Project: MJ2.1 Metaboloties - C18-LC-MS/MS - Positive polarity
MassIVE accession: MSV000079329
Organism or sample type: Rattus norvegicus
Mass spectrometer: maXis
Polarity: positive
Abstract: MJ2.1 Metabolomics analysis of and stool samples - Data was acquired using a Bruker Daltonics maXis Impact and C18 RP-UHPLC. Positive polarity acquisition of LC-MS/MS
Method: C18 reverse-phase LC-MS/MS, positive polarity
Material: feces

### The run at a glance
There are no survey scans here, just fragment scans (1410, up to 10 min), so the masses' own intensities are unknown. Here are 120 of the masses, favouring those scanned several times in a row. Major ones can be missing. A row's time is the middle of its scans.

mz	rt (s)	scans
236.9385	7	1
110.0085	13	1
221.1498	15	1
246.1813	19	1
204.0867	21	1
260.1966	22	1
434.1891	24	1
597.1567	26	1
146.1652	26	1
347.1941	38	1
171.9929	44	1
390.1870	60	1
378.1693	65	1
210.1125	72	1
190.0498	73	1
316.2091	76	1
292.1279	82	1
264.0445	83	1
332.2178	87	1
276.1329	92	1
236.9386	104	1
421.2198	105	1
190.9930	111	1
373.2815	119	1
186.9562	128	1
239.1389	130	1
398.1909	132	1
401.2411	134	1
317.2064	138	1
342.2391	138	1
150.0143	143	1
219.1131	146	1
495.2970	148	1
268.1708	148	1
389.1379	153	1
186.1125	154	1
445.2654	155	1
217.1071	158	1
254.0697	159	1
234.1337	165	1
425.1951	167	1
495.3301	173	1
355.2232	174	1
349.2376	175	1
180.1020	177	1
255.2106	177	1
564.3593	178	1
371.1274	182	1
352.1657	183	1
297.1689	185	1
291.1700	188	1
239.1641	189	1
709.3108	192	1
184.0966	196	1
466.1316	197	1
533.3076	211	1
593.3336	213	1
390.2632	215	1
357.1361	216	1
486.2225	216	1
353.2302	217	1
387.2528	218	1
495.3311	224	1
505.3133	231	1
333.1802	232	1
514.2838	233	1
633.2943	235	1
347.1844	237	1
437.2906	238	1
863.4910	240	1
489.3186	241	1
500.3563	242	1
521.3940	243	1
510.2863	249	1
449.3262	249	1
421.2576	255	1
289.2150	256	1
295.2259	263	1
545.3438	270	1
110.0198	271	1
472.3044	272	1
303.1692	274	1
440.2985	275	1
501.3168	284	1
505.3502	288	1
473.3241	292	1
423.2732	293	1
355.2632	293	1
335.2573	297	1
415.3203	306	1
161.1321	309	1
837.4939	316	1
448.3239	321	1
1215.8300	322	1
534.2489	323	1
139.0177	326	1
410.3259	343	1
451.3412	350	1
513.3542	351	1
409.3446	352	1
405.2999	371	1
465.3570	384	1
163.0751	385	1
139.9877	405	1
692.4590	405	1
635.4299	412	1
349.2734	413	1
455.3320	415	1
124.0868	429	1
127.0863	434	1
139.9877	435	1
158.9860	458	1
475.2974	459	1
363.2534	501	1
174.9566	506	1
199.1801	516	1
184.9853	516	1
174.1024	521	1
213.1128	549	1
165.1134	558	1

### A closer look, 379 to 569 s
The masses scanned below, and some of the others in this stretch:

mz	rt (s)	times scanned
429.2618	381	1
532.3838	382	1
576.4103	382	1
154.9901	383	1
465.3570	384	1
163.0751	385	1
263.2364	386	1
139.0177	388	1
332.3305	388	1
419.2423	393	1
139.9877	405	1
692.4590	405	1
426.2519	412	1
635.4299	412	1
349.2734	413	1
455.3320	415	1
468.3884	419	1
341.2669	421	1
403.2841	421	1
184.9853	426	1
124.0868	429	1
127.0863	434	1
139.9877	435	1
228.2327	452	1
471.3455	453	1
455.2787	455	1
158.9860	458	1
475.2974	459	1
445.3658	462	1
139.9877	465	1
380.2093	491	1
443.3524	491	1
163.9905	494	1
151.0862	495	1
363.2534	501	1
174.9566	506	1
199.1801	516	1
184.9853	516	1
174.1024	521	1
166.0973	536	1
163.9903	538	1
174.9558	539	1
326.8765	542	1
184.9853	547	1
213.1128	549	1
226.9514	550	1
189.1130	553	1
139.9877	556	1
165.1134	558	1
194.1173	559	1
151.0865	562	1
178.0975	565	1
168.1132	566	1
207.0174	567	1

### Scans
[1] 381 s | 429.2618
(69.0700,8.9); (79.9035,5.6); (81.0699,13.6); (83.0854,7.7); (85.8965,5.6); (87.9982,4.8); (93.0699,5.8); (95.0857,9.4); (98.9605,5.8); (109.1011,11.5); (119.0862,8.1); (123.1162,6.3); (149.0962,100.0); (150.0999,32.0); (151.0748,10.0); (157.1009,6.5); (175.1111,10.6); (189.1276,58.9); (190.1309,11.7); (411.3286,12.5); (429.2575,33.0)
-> Small ions: 149.0962 C10H13O+, 109.1011 C8H13+, 95.0857 C7H11+, 81.0699 C6H9+, 69.0700 C5H9+.

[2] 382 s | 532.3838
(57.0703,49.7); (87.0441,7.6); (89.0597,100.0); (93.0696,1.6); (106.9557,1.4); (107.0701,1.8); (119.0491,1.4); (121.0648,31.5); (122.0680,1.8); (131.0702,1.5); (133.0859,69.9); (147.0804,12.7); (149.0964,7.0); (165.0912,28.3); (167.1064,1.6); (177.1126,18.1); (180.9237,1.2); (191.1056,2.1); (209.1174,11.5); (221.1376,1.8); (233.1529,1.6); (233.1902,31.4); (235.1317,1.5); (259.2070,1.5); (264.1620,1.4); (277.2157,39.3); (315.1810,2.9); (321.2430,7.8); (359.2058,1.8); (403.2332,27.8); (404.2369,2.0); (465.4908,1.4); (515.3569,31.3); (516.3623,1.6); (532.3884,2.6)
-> Mass differences fit NH3 to 515.3569. [M+NH4]+ of C28H50O8, probably CC(C)(C)CC(C)(C)c1ccc(OCCOCCOCCOCCOCCOCCOCCO)cc1.
Chance of each structure for C28H50O8 [M+NH4]+: CC(C)(C)CC(C)(C)c1ccc(OCCOCCOCCOCCOCCOCCOCCO)cc1 0.79; other 0.21

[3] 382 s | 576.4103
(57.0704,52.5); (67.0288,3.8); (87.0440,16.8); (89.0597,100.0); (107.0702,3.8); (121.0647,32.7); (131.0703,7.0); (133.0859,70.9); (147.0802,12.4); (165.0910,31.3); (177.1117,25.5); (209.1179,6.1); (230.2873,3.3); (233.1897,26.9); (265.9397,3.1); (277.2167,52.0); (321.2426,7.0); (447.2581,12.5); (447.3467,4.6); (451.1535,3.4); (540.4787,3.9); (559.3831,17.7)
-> Mass differences fit NH3 to 559.3831. [M+NH4]+ of C30H54O9; best candidate, uncertain: Anapoe-X-114, CC(C)(C)CC(C)(C)c1ccc(OCCOCCOCCOCCOCCOCCOCCOCCO)cc1.
Chance of each structure for C30H54O9 [M+NH4]+: Anapoe-X-114, CC(C)(C)CC(C)(C)c1ccc(OCCOCCOCCOCCOCCOCCOCCOCCO)cc1 0.53; CCCCCCCCc1ccc(OCCOCCOCCOCCOCCOCCOCCOCCO)cc1 0.11; other 0.36

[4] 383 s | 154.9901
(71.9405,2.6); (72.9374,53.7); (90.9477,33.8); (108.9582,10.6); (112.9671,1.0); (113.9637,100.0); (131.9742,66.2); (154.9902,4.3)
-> Reads as inorganic or metal-containing ion.

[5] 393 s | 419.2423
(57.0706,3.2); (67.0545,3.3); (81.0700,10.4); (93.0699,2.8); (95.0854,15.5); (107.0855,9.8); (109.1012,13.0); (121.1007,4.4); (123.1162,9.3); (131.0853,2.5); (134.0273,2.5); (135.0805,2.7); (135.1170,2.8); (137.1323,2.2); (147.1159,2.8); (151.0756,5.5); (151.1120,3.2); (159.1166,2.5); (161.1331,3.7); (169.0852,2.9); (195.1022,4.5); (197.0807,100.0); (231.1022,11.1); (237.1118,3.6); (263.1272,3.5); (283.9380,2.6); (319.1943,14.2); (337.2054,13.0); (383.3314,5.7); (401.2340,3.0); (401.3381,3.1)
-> C24H35O6+; most likely C24H34O6 as [M+H]+. No structure assigned.
Chance of each structure for C24H34O6 [M+H]+: COC1=C(OC)C(=O)C(CC=C(C)CCC=C(C)CCCC(C)C(=O)O)=C(C)C1=O (in silico) 0.11; other 0.89

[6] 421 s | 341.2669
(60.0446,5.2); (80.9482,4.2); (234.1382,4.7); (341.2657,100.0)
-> Ion formula probably C18H38NaO4+. This ion alone may not settle the call.

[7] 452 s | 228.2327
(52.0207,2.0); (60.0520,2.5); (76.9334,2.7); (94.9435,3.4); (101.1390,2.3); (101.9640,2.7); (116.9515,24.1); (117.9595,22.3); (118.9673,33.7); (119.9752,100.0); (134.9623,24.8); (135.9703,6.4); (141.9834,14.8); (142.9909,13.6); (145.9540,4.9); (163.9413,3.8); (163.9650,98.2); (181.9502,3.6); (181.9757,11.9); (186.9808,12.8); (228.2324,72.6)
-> Reads as inorganic or metal-containing ion.

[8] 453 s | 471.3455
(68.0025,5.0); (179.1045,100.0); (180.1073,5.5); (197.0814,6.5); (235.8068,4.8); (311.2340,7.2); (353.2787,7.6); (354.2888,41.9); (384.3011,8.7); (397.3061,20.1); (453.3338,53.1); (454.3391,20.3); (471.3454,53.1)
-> Mass differences fit H2O to 453.3338. Ion formula probably C28H48NaO4+. This ion alone may not settle the call.

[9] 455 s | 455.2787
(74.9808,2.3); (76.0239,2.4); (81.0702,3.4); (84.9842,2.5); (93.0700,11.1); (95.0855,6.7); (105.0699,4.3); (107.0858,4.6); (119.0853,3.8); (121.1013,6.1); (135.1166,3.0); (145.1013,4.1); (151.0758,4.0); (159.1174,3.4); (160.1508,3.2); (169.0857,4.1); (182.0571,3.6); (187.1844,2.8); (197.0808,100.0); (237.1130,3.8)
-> Small ions: 121.1013 C9H13+, 95.0855 C7H11+, 93.0700 C7H9+. Ranked ion formulas (unconfirmed): C28H39O5+, score 0.78.

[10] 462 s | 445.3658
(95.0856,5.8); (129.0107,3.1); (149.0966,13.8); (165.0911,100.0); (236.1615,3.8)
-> Ion formula probably C29H49O3+.

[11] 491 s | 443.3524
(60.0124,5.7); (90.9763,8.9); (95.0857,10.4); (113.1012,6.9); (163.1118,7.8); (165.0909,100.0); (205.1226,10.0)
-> C29H47O3+; most likely C29H46O3 as [M+H]+. No structure assigned. Likely class: Prenol lipids.
Chance of each structure: 13'-carboxy-alpha-tocopherol, Cc1c(C)c2c(c(C)c1O)CCC(C)(CCCC(C)CCCC(C)CCCC(C)C(=O)O)O2 as [M+H-H2O]+ 0.09; CC(C)=CCCC(C)=CCCC(C)=CCCC(C)(O)CCc1c(C)c(C)c(O)c(O)c1C as [M+H]+ 0.06; CC(C)=CCCC(C)=CCCC(C)=CCCC(C)(O)CCc1c(C)c(O)c(C)c(C)c1O as [M+H]+ 0.06; CC(C)=CCCC(C)=CCCC(C)=CCCC(C)(O)CCc1c(C)c(C)c(C)c(O)c1O as [M+H]+ 0.05; other 0.74

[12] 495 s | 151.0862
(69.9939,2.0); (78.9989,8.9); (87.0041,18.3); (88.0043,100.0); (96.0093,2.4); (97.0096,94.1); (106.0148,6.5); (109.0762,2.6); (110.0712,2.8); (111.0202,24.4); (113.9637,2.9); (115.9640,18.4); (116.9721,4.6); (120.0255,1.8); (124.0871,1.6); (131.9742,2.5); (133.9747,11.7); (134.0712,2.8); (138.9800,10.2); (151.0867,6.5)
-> Ion formula probably C8H11N2O+. Some main peaks are unassigned, so the spectrum may be mixed.

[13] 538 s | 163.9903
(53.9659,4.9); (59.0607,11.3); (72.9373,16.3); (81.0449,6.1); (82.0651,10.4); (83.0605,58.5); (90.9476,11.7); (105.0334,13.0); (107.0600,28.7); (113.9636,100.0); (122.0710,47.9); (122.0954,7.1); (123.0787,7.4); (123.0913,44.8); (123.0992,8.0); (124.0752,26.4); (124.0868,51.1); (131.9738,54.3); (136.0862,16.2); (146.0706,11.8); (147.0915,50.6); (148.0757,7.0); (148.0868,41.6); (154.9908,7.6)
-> Not annotated.

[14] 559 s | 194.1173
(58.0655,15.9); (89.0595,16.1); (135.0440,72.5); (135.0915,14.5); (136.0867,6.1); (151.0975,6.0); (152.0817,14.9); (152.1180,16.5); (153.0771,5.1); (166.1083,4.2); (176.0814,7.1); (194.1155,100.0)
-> Mass differences fit C3H9N to 135.0440. Small ions: 152.1180 C8H14N3+, 152.0817 C7H10N3O+, 135.0915 C8H11N2+, 89.0595 C4H9O2+, 58.0655 C3H8N+. Ranked ion formulas (unconfirmed): C11H16NO2+, score 0.28.

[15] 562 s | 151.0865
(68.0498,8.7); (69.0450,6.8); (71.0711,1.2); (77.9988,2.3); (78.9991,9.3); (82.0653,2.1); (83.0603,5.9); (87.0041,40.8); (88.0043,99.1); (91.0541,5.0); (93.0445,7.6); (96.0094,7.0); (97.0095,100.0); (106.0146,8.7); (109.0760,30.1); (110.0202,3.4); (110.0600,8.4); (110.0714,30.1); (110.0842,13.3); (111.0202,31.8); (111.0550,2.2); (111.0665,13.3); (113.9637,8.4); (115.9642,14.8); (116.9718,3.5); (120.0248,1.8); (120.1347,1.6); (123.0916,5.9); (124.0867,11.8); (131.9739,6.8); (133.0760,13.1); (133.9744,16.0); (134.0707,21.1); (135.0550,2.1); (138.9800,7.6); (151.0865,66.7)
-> Mass differences fit H2O to 133.0760, C2H2O to 109.0760. Ion formula probably C8H11N2O+.

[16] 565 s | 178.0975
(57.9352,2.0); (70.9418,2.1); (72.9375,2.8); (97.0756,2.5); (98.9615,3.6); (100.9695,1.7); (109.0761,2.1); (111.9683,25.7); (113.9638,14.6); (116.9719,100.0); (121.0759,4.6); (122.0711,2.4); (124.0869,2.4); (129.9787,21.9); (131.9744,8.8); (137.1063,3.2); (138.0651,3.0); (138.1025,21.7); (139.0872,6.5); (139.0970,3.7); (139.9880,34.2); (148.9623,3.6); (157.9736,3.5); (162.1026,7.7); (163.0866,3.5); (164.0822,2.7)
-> Small ions: 139.0872 C7H11N2O+, 138.1025 C7H12N3+.

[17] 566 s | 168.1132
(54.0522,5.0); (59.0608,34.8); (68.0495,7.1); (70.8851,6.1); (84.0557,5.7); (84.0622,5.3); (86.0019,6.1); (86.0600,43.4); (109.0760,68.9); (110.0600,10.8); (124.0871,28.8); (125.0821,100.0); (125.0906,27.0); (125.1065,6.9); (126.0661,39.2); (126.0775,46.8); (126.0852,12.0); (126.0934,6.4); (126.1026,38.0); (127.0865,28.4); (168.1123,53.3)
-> Mass differences fit C2H2O to 126.1026, C3H6 to 126.0661. C8H14N3O+; most likely C8H13N3O as [M+H]+. No structure assigned.

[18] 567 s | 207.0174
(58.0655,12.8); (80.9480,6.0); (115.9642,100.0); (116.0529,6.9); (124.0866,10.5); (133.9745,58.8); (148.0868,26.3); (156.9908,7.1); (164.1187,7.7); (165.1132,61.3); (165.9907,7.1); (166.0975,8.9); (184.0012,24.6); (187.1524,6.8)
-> Small ions: 58.0655 C3H8N+.

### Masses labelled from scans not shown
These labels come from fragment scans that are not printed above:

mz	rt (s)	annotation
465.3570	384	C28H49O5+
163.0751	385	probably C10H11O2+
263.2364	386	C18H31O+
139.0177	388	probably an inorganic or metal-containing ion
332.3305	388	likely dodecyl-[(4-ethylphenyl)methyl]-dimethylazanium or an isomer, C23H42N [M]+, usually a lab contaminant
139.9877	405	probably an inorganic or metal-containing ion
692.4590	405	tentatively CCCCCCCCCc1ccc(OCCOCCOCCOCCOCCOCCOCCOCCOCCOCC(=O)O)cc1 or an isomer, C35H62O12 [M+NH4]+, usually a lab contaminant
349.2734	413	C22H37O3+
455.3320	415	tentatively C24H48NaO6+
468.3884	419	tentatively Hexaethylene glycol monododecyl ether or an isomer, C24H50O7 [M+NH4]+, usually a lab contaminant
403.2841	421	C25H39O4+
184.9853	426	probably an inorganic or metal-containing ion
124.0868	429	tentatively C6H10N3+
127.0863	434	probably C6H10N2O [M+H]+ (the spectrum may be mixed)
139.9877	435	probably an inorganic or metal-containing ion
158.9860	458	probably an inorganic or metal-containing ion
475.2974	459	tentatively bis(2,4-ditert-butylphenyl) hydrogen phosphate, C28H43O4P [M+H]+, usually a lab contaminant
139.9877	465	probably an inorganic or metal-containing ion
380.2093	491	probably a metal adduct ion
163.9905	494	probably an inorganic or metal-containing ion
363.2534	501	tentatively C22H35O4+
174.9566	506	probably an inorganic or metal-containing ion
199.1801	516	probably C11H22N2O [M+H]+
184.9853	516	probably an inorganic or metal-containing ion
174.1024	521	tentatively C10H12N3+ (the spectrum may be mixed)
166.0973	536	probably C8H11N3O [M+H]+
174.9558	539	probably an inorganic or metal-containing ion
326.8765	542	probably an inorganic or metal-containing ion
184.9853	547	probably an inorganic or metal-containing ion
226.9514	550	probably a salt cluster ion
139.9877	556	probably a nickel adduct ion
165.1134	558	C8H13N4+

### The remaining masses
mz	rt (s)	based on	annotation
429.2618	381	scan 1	unknown
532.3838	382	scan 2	likely CC(C)(C)CC(C)(C)c1ccc(OCCOCCOCCOCCOCCOCCOCCO)cc1, C28H50O8 [M+NH4]+, usually a lab contaminant
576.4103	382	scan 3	tentatively Anapoe-X-114, C30H54O9 [M+NH4]+, usually a lab contaminant
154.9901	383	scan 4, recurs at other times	probably an inorganic or metal-containing ion (perhaps background, or a peak's tail)
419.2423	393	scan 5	probably C24H34O6 [M+H]+
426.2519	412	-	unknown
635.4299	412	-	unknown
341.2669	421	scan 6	tentatively C18H38NaO4+
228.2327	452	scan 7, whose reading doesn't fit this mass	unknown
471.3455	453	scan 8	tentatively C28H48NaO4+
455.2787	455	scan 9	unknown
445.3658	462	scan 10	tentatively C29H49O3+
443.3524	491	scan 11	probably C29H46O3 [M+H]+
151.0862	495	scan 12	tentatively C8H11N2O+ (the spectrum may be mixed)
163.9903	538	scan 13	unknown
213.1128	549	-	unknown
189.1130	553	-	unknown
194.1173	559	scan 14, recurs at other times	unknown (perhaps background, or a peak's tail)
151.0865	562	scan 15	tentatively C8H11N2O+
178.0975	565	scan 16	unknown
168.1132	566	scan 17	probably C8H13N3O [M+H]+
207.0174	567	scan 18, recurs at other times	unknown (perhaps background, or a peak's tail)